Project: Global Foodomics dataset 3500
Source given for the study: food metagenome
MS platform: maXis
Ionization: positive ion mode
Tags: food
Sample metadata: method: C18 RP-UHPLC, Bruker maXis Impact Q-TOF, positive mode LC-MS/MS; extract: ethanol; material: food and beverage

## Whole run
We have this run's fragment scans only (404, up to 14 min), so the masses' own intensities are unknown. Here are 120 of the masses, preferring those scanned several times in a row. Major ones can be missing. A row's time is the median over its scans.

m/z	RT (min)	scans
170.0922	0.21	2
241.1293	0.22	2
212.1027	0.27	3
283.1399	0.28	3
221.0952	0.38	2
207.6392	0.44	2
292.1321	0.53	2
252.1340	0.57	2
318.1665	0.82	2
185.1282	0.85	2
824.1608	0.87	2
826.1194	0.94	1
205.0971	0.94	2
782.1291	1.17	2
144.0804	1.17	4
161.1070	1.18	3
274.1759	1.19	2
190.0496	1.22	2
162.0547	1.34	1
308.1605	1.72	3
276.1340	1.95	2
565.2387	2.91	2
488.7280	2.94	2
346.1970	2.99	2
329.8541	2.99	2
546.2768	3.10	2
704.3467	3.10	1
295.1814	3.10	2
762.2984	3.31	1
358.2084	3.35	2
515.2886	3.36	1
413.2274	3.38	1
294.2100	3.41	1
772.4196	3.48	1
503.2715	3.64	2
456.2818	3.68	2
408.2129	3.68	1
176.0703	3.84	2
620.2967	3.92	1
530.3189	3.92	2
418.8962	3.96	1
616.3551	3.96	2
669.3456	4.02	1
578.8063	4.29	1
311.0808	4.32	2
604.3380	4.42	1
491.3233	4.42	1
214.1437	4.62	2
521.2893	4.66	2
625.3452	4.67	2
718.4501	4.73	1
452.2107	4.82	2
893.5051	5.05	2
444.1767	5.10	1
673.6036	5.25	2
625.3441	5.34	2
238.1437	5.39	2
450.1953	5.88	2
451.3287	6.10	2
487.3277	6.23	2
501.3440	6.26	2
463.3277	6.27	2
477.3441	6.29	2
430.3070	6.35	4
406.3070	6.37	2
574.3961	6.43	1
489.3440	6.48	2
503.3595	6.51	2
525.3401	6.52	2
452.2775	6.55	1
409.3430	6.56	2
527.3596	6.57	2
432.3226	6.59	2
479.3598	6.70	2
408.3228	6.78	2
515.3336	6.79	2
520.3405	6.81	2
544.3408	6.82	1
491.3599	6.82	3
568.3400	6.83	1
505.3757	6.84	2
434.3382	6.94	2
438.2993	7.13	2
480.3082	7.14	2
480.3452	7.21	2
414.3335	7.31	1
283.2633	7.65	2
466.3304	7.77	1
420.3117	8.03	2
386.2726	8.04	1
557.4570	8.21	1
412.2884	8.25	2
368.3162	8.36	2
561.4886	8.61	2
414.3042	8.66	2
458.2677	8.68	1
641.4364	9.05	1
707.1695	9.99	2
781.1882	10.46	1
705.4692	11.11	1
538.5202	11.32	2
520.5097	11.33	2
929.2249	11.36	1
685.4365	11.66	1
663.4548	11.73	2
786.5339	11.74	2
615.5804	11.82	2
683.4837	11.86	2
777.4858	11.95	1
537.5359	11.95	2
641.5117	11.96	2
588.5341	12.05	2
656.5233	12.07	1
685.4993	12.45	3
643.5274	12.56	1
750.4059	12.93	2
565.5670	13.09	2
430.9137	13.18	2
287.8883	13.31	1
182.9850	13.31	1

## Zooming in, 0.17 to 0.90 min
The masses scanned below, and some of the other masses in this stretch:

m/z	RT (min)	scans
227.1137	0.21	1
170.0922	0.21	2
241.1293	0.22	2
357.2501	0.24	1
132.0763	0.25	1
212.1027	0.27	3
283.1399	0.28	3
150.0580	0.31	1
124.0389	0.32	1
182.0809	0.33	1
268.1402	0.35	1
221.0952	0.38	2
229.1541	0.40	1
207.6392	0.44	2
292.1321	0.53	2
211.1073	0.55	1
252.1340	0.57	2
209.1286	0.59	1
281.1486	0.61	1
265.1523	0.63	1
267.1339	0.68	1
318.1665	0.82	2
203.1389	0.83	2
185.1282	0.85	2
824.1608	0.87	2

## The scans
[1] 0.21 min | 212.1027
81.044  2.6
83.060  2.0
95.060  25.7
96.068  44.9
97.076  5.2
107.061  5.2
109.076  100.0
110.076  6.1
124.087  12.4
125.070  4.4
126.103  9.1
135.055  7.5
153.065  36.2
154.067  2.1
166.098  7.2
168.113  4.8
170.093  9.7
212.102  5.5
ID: Likely N-Acetyl-3-methylhistidine, CC(=O)NC(Cc1cncn1C)C(=O)O (C9H13N3O3, [M+H]+). Confidence 0.78. Likely class: Carboxylic acids and derivatives.
Candidates for C9H13N3O3 [M+H]+, with the chance of each: N-Acetyl-3-methylhistidine, CC(=O)NC(Cc1cncn1C)C(=O)O: 0.78; N-Acetyl-1-methyl-histidine, CC(=O)NC(Cc1cn(C)cn1)C(=O)O: 0.03; none of these: 0.19
Peaks: m/z 95.060 C5H7N2+ from *Cc1cncn1C; m/z 97.076 C5H9N2+ from *Cc1cncn1C; m/z 107.061 C6H7N2+; m/z 109.076 C6H9N2+; m/z 124.087 C6H10N3+; m/z 125.070 C6H9N2O+; m/z 126.103 C6H12N3+; m/z 135.055 C7H7N2O+; m/z 153.065 C7H9N2O2+ from *C(Cc1cncn1C)C(=O)O; m/z 166.098 C8H12N3O+; m/z 168.113 C8H14N3O+; m/z 170.093 C7H12N3O2+; m/z 212.102 precursor

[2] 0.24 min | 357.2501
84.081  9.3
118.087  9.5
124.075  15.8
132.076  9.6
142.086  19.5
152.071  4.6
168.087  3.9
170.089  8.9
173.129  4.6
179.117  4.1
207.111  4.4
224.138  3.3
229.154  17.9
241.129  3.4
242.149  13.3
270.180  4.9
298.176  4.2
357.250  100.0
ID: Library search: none. Ranked ion formulas (unconfirmed): C17H33N4O4+ 0.24. Precursor loses C3H9N to 298.176. By mass alone: 152.071 C8H10NO2+, 142.086 C7H12NO2+, 118.087 C5H12NO2+, 84.081 C5H10N+.

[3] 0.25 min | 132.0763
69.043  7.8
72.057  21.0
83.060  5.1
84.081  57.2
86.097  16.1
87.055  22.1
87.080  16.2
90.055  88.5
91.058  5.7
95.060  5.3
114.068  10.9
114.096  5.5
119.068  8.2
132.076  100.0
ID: Likely Creatine, CN(CC(=O)O)C(=N)N (C4H9N3O2, [M+H]+). Confidence 0.80. Likely class: Carboxylic acids and derivatives. A better scan would help confirm this.
Candidates for C4H9N3O2 [M+H]+, with the chance of each: Creatine, CN(CC(=O)O)C(=N)N: 0.80; none of these: 0.20
Peaks: m/z 87.055 C3H7N2O+; m/z 90.055 C3H8NO2+; m/z 132.076 precursor

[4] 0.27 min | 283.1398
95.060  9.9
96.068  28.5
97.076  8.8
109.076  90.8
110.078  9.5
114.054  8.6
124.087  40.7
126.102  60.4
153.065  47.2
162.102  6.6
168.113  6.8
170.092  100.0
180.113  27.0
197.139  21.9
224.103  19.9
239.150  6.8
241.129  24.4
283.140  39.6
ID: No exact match. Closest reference: Anserine, Cn1cncc1CC(N=C(O)CCN)C(=O)O ([M+H]+ 241.1295), shifted by +42.0106 (+C2H2O). So [M+H]+ of C12H18N4O4. The link is tentative.
Peaks: m/z 95.060 C5H7N2+; m/z 97.076 C5H9N2+; m/z 109.076 C6H9N2+; m/z 114.054 C5H8NO2+; m/z 124.087 C6H10N3+; m/z 126.102 C6H12N3+; m/z 153.065 C7H9N2O2+; m/z 168.113 C8H14N3O+; m/z 170.092 C7H12N3O2+; m/z 180.113 C9H14N3O+; m/z 197.139 C9H17N4O+; m/z 224.103 C10H14N3O3+; m/z 239.150 C11H19N4O2+; m/z 241.129 C10H17N4O3+; m/z 283.140 precursor

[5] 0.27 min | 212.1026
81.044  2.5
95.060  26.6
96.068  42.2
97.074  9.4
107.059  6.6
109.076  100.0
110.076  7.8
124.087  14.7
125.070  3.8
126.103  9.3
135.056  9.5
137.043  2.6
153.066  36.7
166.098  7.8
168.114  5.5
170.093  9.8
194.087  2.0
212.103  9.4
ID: Likely N-Acetyl-3-methylhistidine, CC(=O)NC(Cc1cncn1C)C(=O)O (C9H13N3O3, [M+H]+). Confidence 0.78. Likely class: Carboxylic acids and derivatives.
Candidates for C9H13N3O3 [M+H]+, with the chance of each: N-Acetyl-3-methylhistidine, CC(=O)NC(Cc1cncn1C)C(=O)O: 0.78; N-Acetyl-1-methyl-histidine, CC(=O)NC(Cc1cn(C)cn1)C(=O)O: 0.03; none of these: 0.19
Peaks: m/z 95.060 C5H7N2+ from *Cc1cncn1C; m/z 107.059 C6H7N2+; m/z 109.076 C6H9N2+; m/z 124.087 C6H10N3+; m/z 126.103 C6H12N3+; m/z 135.056 C7H7N2O+; m/z 153.066 C7H9N2O2+ from *C(Cc1cncn1C)C(=O)O; m/z 166.098 C8H12N3O+; m/z 168.114 C8H14N3O+; m/z 212.103 precursor

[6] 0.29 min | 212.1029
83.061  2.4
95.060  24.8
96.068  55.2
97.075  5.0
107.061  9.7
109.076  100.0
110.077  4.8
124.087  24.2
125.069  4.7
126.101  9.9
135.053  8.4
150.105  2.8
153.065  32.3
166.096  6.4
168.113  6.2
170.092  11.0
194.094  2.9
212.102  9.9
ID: Likely N-Acetyl-3-methylhistidine, CC(=O)NC(Cc1cncn1C)C(=O)O (C9H13N3O3, [M+H]+). Confidence 0.78. Likely class: Carboxylic acids and derivatives.
Candidates for C9H13N3O3 [M+H]+, with the chance of each: N-Acetyl-3-methylhistidine, CC(=O)NC(Cc1cncn1C)C(=O)O: 0.78; N-Acetyl-1-methyl-histidine, CC(=O)NC(Cc1cn(C)cn1)C(=O)O: 0.03; none of these: 0.19
Peaks: m/z 95.060 C5H7N2+ from *Cc1cncn1C; m/z 97.075 C5H9N2+ from *Cc1cncn1C; m/z 107.061 C6H7N2+; m/z 109.076 C6H9N2+; m/z 124.087 C6H10N3+; m/z 153.065 C7H9N2O2+ from *C(Cc1cncn1C)C(=O)O; m/z 168.113 C8H14N3O+; m/z 170.092 C7H12N3O2+; m/z 212.102 precursor

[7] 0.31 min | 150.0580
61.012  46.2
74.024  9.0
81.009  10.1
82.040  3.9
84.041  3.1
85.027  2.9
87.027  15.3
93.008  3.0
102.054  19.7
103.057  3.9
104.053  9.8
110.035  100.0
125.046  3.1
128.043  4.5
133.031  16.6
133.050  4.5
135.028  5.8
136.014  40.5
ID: Ion formula C5H12NO2S+; adduct and structure open. May be an in-source fragment. Some main peaks are unassigned, so the spectrum may be mixed.

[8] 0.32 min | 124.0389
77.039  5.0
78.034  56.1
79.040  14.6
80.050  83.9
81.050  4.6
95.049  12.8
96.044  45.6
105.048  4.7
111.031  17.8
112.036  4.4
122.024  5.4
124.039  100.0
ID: Likely nicotinic acid, O=C(O)c1cccnc1 (C6H5NO2, [M+H]+). Confidence 0.88. Likely class: Pyridines and derivatives.
Candidates for C6H5NO2 [M+H]+, with the chance of each: nicotinic acid, O=C(O)c1cccnc1: 0.88; none of these: 0.12
Peaks: m/z 78.034 C5H4N+; m/z 80.050 C5H6N+; m/z 96.044 C5H6NO+; m/z 111.031 C5H5NO2+•; m/z 124.039 precursor

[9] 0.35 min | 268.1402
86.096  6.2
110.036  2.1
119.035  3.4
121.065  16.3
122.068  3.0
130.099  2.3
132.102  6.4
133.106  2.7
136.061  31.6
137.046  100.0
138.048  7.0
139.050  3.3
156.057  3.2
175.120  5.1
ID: Likely formula C11H17N5O3 ([M+H]+, ion C11H18N5O3+). Confidence 0.87. Likely class: Carboxylic acids and derivatives.
Peaks: m/z 86.096 C5H12N+; m/z 121.065 C8H9O+; m/z 132.102 C6H14NO2+; m/z 136.061 C5H6N5+; m/z 137.046 C5H5N4O+

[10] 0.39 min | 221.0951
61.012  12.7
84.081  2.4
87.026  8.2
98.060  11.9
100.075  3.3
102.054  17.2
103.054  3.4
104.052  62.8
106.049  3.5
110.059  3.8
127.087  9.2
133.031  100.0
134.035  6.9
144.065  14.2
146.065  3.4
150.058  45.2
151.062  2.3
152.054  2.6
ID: Likely formula C8H16N2O3S ([M+H]+, ion C8H17N2O3S+). Confidence 0.99.
Candidates for C8H16N2O3S [M+H]+, with the chance of each: Alanyl-methionine, CSCCC(NC(=O)C(C)N)C(=O)O: 0.27; 2-(3-aminopropanoylamino)-4-methylsulfanylbutanoic acid, CSCCC(NC(=O)CCN)C(=O)O: 0.19; none of these: 0.54
Peaks: m/z 87.026 C4H7S+; m/z 98.060 C5H8NO+; m/z 102.054 C4H8NO2+; m/z 104.052 C4H10NS+; m/z 127.087 C6H11N2O+; m/z 133.031 C5H9O2S+; m/z 144.065 C6H10NO3+; m/z 150.058 C5H12NO2S+

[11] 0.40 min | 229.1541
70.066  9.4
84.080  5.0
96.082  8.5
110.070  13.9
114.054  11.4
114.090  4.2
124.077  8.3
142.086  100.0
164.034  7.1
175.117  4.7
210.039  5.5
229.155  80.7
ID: Likely Tmap, CC(C(=O)N1CCCC1C(=O)[O-])[N+](C)(C)C (C11H21N2O3, [M]+). A better scan would help confirm this. Confidence 0.73.
Candidates for C11H20N2O3 [M]+, with the chance of each: Tmap, CC(C(=O)N1CCCC1C(=O)[O-])[N+](C)(C)C: 0.73; none of these: 0.27
Peaks: m/z 84.080 C5H10N+; m/z 114.090 C6H12NO+; m/z 142.086 C7H12NO2+; m/z 229.155 precursor

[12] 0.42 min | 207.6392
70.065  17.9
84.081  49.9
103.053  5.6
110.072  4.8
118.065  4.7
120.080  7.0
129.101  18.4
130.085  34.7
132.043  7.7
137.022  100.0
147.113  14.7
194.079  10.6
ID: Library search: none. No confident formula.

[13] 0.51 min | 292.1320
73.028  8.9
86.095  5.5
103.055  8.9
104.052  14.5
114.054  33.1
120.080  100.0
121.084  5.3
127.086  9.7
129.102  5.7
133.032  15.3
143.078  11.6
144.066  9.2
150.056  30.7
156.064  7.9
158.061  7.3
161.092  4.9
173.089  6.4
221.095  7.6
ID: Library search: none. No confident formula. By mass alone: 144.066 C6H10NO3+, 129.102 C6H13N2O+, 120.080 C8H10N+, 114.054 C5H8NO2+, 86.095 C5H12N+, 73.028 C3H5O2+.

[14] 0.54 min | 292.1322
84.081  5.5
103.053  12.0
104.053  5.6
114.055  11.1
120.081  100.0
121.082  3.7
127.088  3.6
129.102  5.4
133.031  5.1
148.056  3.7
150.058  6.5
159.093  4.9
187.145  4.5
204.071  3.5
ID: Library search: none. Ranked ion formulas (unconfirmed): C11H22N3O4S+ 0.49. By mass alone: 129.102 C6H13N2O+, 120.081 C8H10N+, 114.055 C5H8NO2+, 103.053 C8H7+, 84.081 C5H10N+.

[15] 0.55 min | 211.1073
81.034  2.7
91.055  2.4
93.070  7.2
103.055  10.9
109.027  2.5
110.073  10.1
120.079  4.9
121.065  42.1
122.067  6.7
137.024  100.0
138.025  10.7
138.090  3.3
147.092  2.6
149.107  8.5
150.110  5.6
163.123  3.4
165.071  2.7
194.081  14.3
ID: Likely formula C10H14N2O3 ([M+H]+, ion C10H15N2O3+). Confidence 0.70. Likely class: Benzene and substituted derivatives.
Candidates for C10H14N2O3 [M+H]+, with the chance of each: N-(3-aminopropyl)-2,3-dihydroxybenzamide, NCCCNC(=O)c1cccc(O)c1O: 0.46; N-(3-aminopropyl)-2,5-dihydroxybenzamide, NCCCNC(=O)c1cc(O)ccc1O: 0.08; N-(3-aminopropyl)-3,4-dihydroxybenzamide, NCCCNC(=O)c1ccc(O)c(O)c1: 0.06; none of these: 0.40
Peaks: m/z 93.070 C7H9+; m/z 103.055 C8H7+; m/z 121.065 C8H9O+; m/z 137.024 C7H5O3+; m/z 149.107 C9H13N2+; m/z 194.081 C10H12NO3+

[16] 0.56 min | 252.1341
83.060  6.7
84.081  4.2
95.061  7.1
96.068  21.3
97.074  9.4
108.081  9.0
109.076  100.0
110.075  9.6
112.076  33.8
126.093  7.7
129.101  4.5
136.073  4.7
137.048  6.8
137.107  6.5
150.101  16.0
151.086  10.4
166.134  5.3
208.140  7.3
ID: Tentative composition C12H18N3O3+. Another ion of the same compound would help confirm this. Confidence 0.68.
Peaks: m/z 83.060 C4H7N2+; m/z 84.081 C5H10N+; m/z 95.061 C5H7N2+; m/z 108.081 C7H10N+; m/z 109.076 C6H9N2+; m/z 112.076 C6H10NO+; m/z 129.101 C6H13N2O+; m/z 137.107 C8H13N2+; m/z 150.101 C8H12N3+; m/z 151.086 C8H11N2O+; m/z 166.134 C9H16N3+

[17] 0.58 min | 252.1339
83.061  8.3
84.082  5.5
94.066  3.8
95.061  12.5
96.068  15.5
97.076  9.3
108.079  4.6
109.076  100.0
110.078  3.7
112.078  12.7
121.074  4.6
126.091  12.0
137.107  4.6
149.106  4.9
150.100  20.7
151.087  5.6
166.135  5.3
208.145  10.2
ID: Tentative composition C12H18N3O3+. Another ion of the same compound would help confirm this. Confidence 0.65.
Peaks: m/z 83.061 C4H7N2+; m/z 95.061 C5H7N2+; m/z 97.076 C5H9N2+; m/z 109.076 C6H9N2+; m/z 126.091 C7H12NO+; m/z 137.107 C8H13N2+; m/z 208.145 C11H18N3O+

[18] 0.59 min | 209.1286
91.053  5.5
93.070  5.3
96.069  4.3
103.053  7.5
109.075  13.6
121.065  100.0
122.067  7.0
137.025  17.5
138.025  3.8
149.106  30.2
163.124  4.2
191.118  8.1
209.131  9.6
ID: Ion formula C11H17N2O2+; adduct and structure open. A better scan would help confirm this. Confidence 0.97.
Peaks: m/z 91.053 C7H7+; m/z 93.070 C7H9+; m/z 103.053 C8H7+; m/z 121.065 C8H9O+; m/z 191.118 C11H15N2O+

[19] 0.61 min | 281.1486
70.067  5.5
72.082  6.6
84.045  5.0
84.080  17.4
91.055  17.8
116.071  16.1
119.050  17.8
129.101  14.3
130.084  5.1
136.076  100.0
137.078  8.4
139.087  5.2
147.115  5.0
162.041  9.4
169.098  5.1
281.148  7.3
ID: Tentative: Tyrosyl-Valine (C14H20N2O4, [M+H]+), CC(C)C(NC(=O)C(N)Cc1ccc(O)cc1)C(=O)O, or a close isomer. Compound class: Organic acids and derivatives / Carboxylic acids and derivatives.
Peaks: m/z 91.055 C7H7+; m/z 116.071 C5H10NO2+; m/z 119.050 C8H7O+; m/z 136.076 C8H10NO+; m/z 281.148 precursor

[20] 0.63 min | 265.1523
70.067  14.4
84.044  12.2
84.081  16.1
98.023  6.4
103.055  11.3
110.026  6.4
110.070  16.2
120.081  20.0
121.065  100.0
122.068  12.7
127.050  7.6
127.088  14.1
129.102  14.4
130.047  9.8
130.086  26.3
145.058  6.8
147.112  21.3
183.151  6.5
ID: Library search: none. No confident formula. By mass alone: 147.112 C6H15N2O2+, 129.102 C6H13N2O+, 127.050 C5H7N2O2+, 98.023 C4H4NO2+, 84.081 C5H10N+, 84.044 C4H6NO+.

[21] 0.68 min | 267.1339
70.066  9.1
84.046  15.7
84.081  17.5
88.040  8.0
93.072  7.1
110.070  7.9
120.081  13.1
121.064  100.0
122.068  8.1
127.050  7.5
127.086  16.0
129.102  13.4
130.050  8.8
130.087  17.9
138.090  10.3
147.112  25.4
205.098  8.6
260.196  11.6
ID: Likely formula C13H18N2O4 ([M+H]+, ion C13H19N2O4+). Confidence 0.81. Likely class: Carboxylic acids and derivatives.
Candidates for C13H18N2O4 [M+H]+, with the chance of each: gamma-glutamyltyramine, NC(CCC(=O)NCCc1ccc(O)cc1)C(=O)O: 0.09; NC(=O)CCC(NCCc1ccc(O)cc1)C(=O)O: 0.09; none of these: 0.82
Peaks: m/z 70.066 C4H8N+; m/z 84.081 C5H10N+; m/z 88.040 C3H6NO2+; m/z 120.081 C8H10N+; m/z 121.064 C8H9O+; m/z 127.050 C5H7N2O2+; m/z 127.086 C6H11N2O+; m/z 129.102 C6H13N2O+; m/z 130.050 C5H8NO3+; m/z 138.090 C8H12NO+; m/z 147.112 C6H15N2O2+

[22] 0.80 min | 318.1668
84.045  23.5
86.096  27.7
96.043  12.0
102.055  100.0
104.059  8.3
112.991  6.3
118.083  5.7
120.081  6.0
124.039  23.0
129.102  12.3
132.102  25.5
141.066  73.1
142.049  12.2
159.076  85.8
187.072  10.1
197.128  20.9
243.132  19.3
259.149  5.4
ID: Tentatively Gly-Glu-Leu, CC(C)CC(NC(=O)C(CCC(=O)O)NC(=O)CN)C(=O)O or a related isomer (C13H23N3O6, [M+H]+). Confidence 0.51. Likely class: Carboxylic acids and derivatives.
Candidates for C13H23N3O6 [M+H]+, with the chance of each: Gly-Glu-Leu, CC(C)CC(NC(=O)C(CCC(=O)O)NC(=O)CN)C(=O)O: 0.33; Gly-Glu-Ile, CCC(C)C(NC(=O)C(CCC(=O)O)NC(=O)CN)C(=O)O: 0.09; none of these: 0.58
Peaks: m/z 84.045 C4H6NO+; m/z 86.096 C5H12N+; m/z 102.055 C4H8NO2+; m/z 120.081 C8H10N+; m/z 124.039 C6H6NO2+; m/z 129.102 C6H13N2O+; m/z 132.102 C6H14NO2+; m/z 141.066 C6H9N2O2+; m/z 142.049 C6H8NO3+; m/z 159.076 C6H11N2O3+; m/z 197.128 C10H17N2O2+

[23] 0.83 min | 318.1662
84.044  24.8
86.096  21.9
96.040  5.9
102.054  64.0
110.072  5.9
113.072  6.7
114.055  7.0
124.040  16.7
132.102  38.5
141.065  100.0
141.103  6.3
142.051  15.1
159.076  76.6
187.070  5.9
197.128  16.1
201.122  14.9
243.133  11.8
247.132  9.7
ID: Likely formula C13H23N3O6 ([M+H]+, ion C13H24N3O6+). Confidence 0.99. Likely class: Carboxylic acids and derivatives.
Candidates for C13H23N3O6 [M+H]+, with the chance of each: Gly-Glu-Leu, CC(C)CC(NC(=O)C(CCC(=O)O)NC(=O)CN)C(=O)O: 0.12; Gly-Glu-Ile, CCC(C)C(NC(=O)C(CCC(=O)O)NC(=O)CN)C(=O)O: 0.08; none of these: 0.80
Peaks: m/z 84.044 C4H6NO+; m/z 86.096 C5H12N+; m/z 102.054 C4H8NO2+; m/z 110.072 C5H8N3+; m/z 114.055 C5H8NO2+; m/z 132.102 C6H14NO2+; m/z 141.065 C6H9N2O2+; m/z 141.103 C7H13N2O+; m/z 159.076 C6H11N2O3+; m/z 187.070 C7H11N2O4+; m/z 197.128 C10H17N2O2+; m/z 201.122 C9H17N2O3+; m/z 243.133 C11H19N2O4+

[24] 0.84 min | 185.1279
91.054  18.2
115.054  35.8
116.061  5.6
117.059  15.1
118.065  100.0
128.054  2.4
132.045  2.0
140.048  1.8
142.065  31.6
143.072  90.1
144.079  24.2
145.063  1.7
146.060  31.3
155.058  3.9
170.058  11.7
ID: Tentative composition C9H17N2O2+. Some main peaks are unassigned, so the spectrum may be mixed.

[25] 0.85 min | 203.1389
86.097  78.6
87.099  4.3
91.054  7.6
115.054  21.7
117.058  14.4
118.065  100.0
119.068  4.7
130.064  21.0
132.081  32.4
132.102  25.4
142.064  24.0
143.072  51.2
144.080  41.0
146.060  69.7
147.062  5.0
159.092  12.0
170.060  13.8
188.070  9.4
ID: Tentatively Ala-Leu, CC(C)CC(NC(=O)C(C)N)C(=O)O or a related isomer (C9H18N2O3, [M+H]+). Some main peaks are unassigned, so the spectrum may be mixed.

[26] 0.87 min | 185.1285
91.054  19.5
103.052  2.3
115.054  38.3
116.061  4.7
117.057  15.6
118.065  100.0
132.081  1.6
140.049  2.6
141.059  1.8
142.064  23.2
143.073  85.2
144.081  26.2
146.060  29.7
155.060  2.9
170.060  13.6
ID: Comes out with scan 25, and the two masses fit one molecule, C9H18N2O3, as [M+H]+ there and [M+H-H2O]+ here. That would make the ion C9H17N2O2+.

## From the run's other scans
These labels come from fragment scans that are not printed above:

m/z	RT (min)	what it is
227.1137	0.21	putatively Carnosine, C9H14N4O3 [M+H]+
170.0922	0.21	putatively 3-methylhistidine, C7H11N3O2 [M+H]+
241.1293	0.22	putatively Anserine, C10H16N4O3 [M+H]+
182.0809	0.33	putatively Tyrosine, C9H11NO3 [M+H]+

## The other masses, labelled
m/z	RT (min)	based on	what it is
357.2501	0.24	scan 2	not assigned
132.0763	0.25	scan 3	likely Creatine, C4H9N3O2 [M+H]+
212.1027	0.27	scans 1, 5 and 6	likely N-Acetyl-3-methylhistidine, C9H13N3O3 [M+H]+
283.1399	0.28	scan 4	probably C12H18N4O4 [M+H]+
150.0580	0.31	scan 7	probably C5H12NO2S+ (the spectrum may be mixed)
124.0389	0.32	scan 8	likely nicotinic acid, C6H5NO2 [M+H]+
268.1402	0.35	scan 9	probably C11H17N5O3 [M+H]+
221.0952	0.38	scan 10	probably C8H16N2O3S [M+H]+
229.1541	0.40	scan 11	likely Tmap, C11H21N2O3 [M]+
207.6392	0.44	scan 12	not assigned
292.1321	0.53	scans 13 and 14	not assigned
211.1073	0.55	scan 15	probably C10H14N2O3 [M+H]+
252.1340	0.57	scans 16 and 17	tentatively C12H18N3O3+
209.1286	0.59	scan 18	probably C11H17N2O2+
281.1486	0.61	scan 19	tentatively Tyrosyl-Valine or an isomer, C14H20N2O4 [M+H]+
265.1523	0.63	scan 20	not assigned
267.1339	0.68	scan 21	probably C13H18N2O4 [M+H]+
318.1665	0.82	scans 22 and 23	tentatively Gly-Glu-Leu or an isomer, C13H23N3O6 [M+H]+
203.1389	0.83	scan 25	tentatively Ala-Leu or an isomer, C9H18N2O3 [M+H]+ (the spectrum may be mixed)
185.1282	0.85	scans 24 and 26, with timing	probably [M+H-H2O]+ of the molecule that gives 203.1389 (tentatively Ala-Leu or an isomer)
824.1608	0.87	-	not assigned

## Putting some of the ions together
- At 0.83 min, 2 masses probably come from one molecule, tentatively Ala-Leu or an isomer (C9H18N2O3): 203.1389 [M+H]+ and 185.1282 [M+H-H2O]+.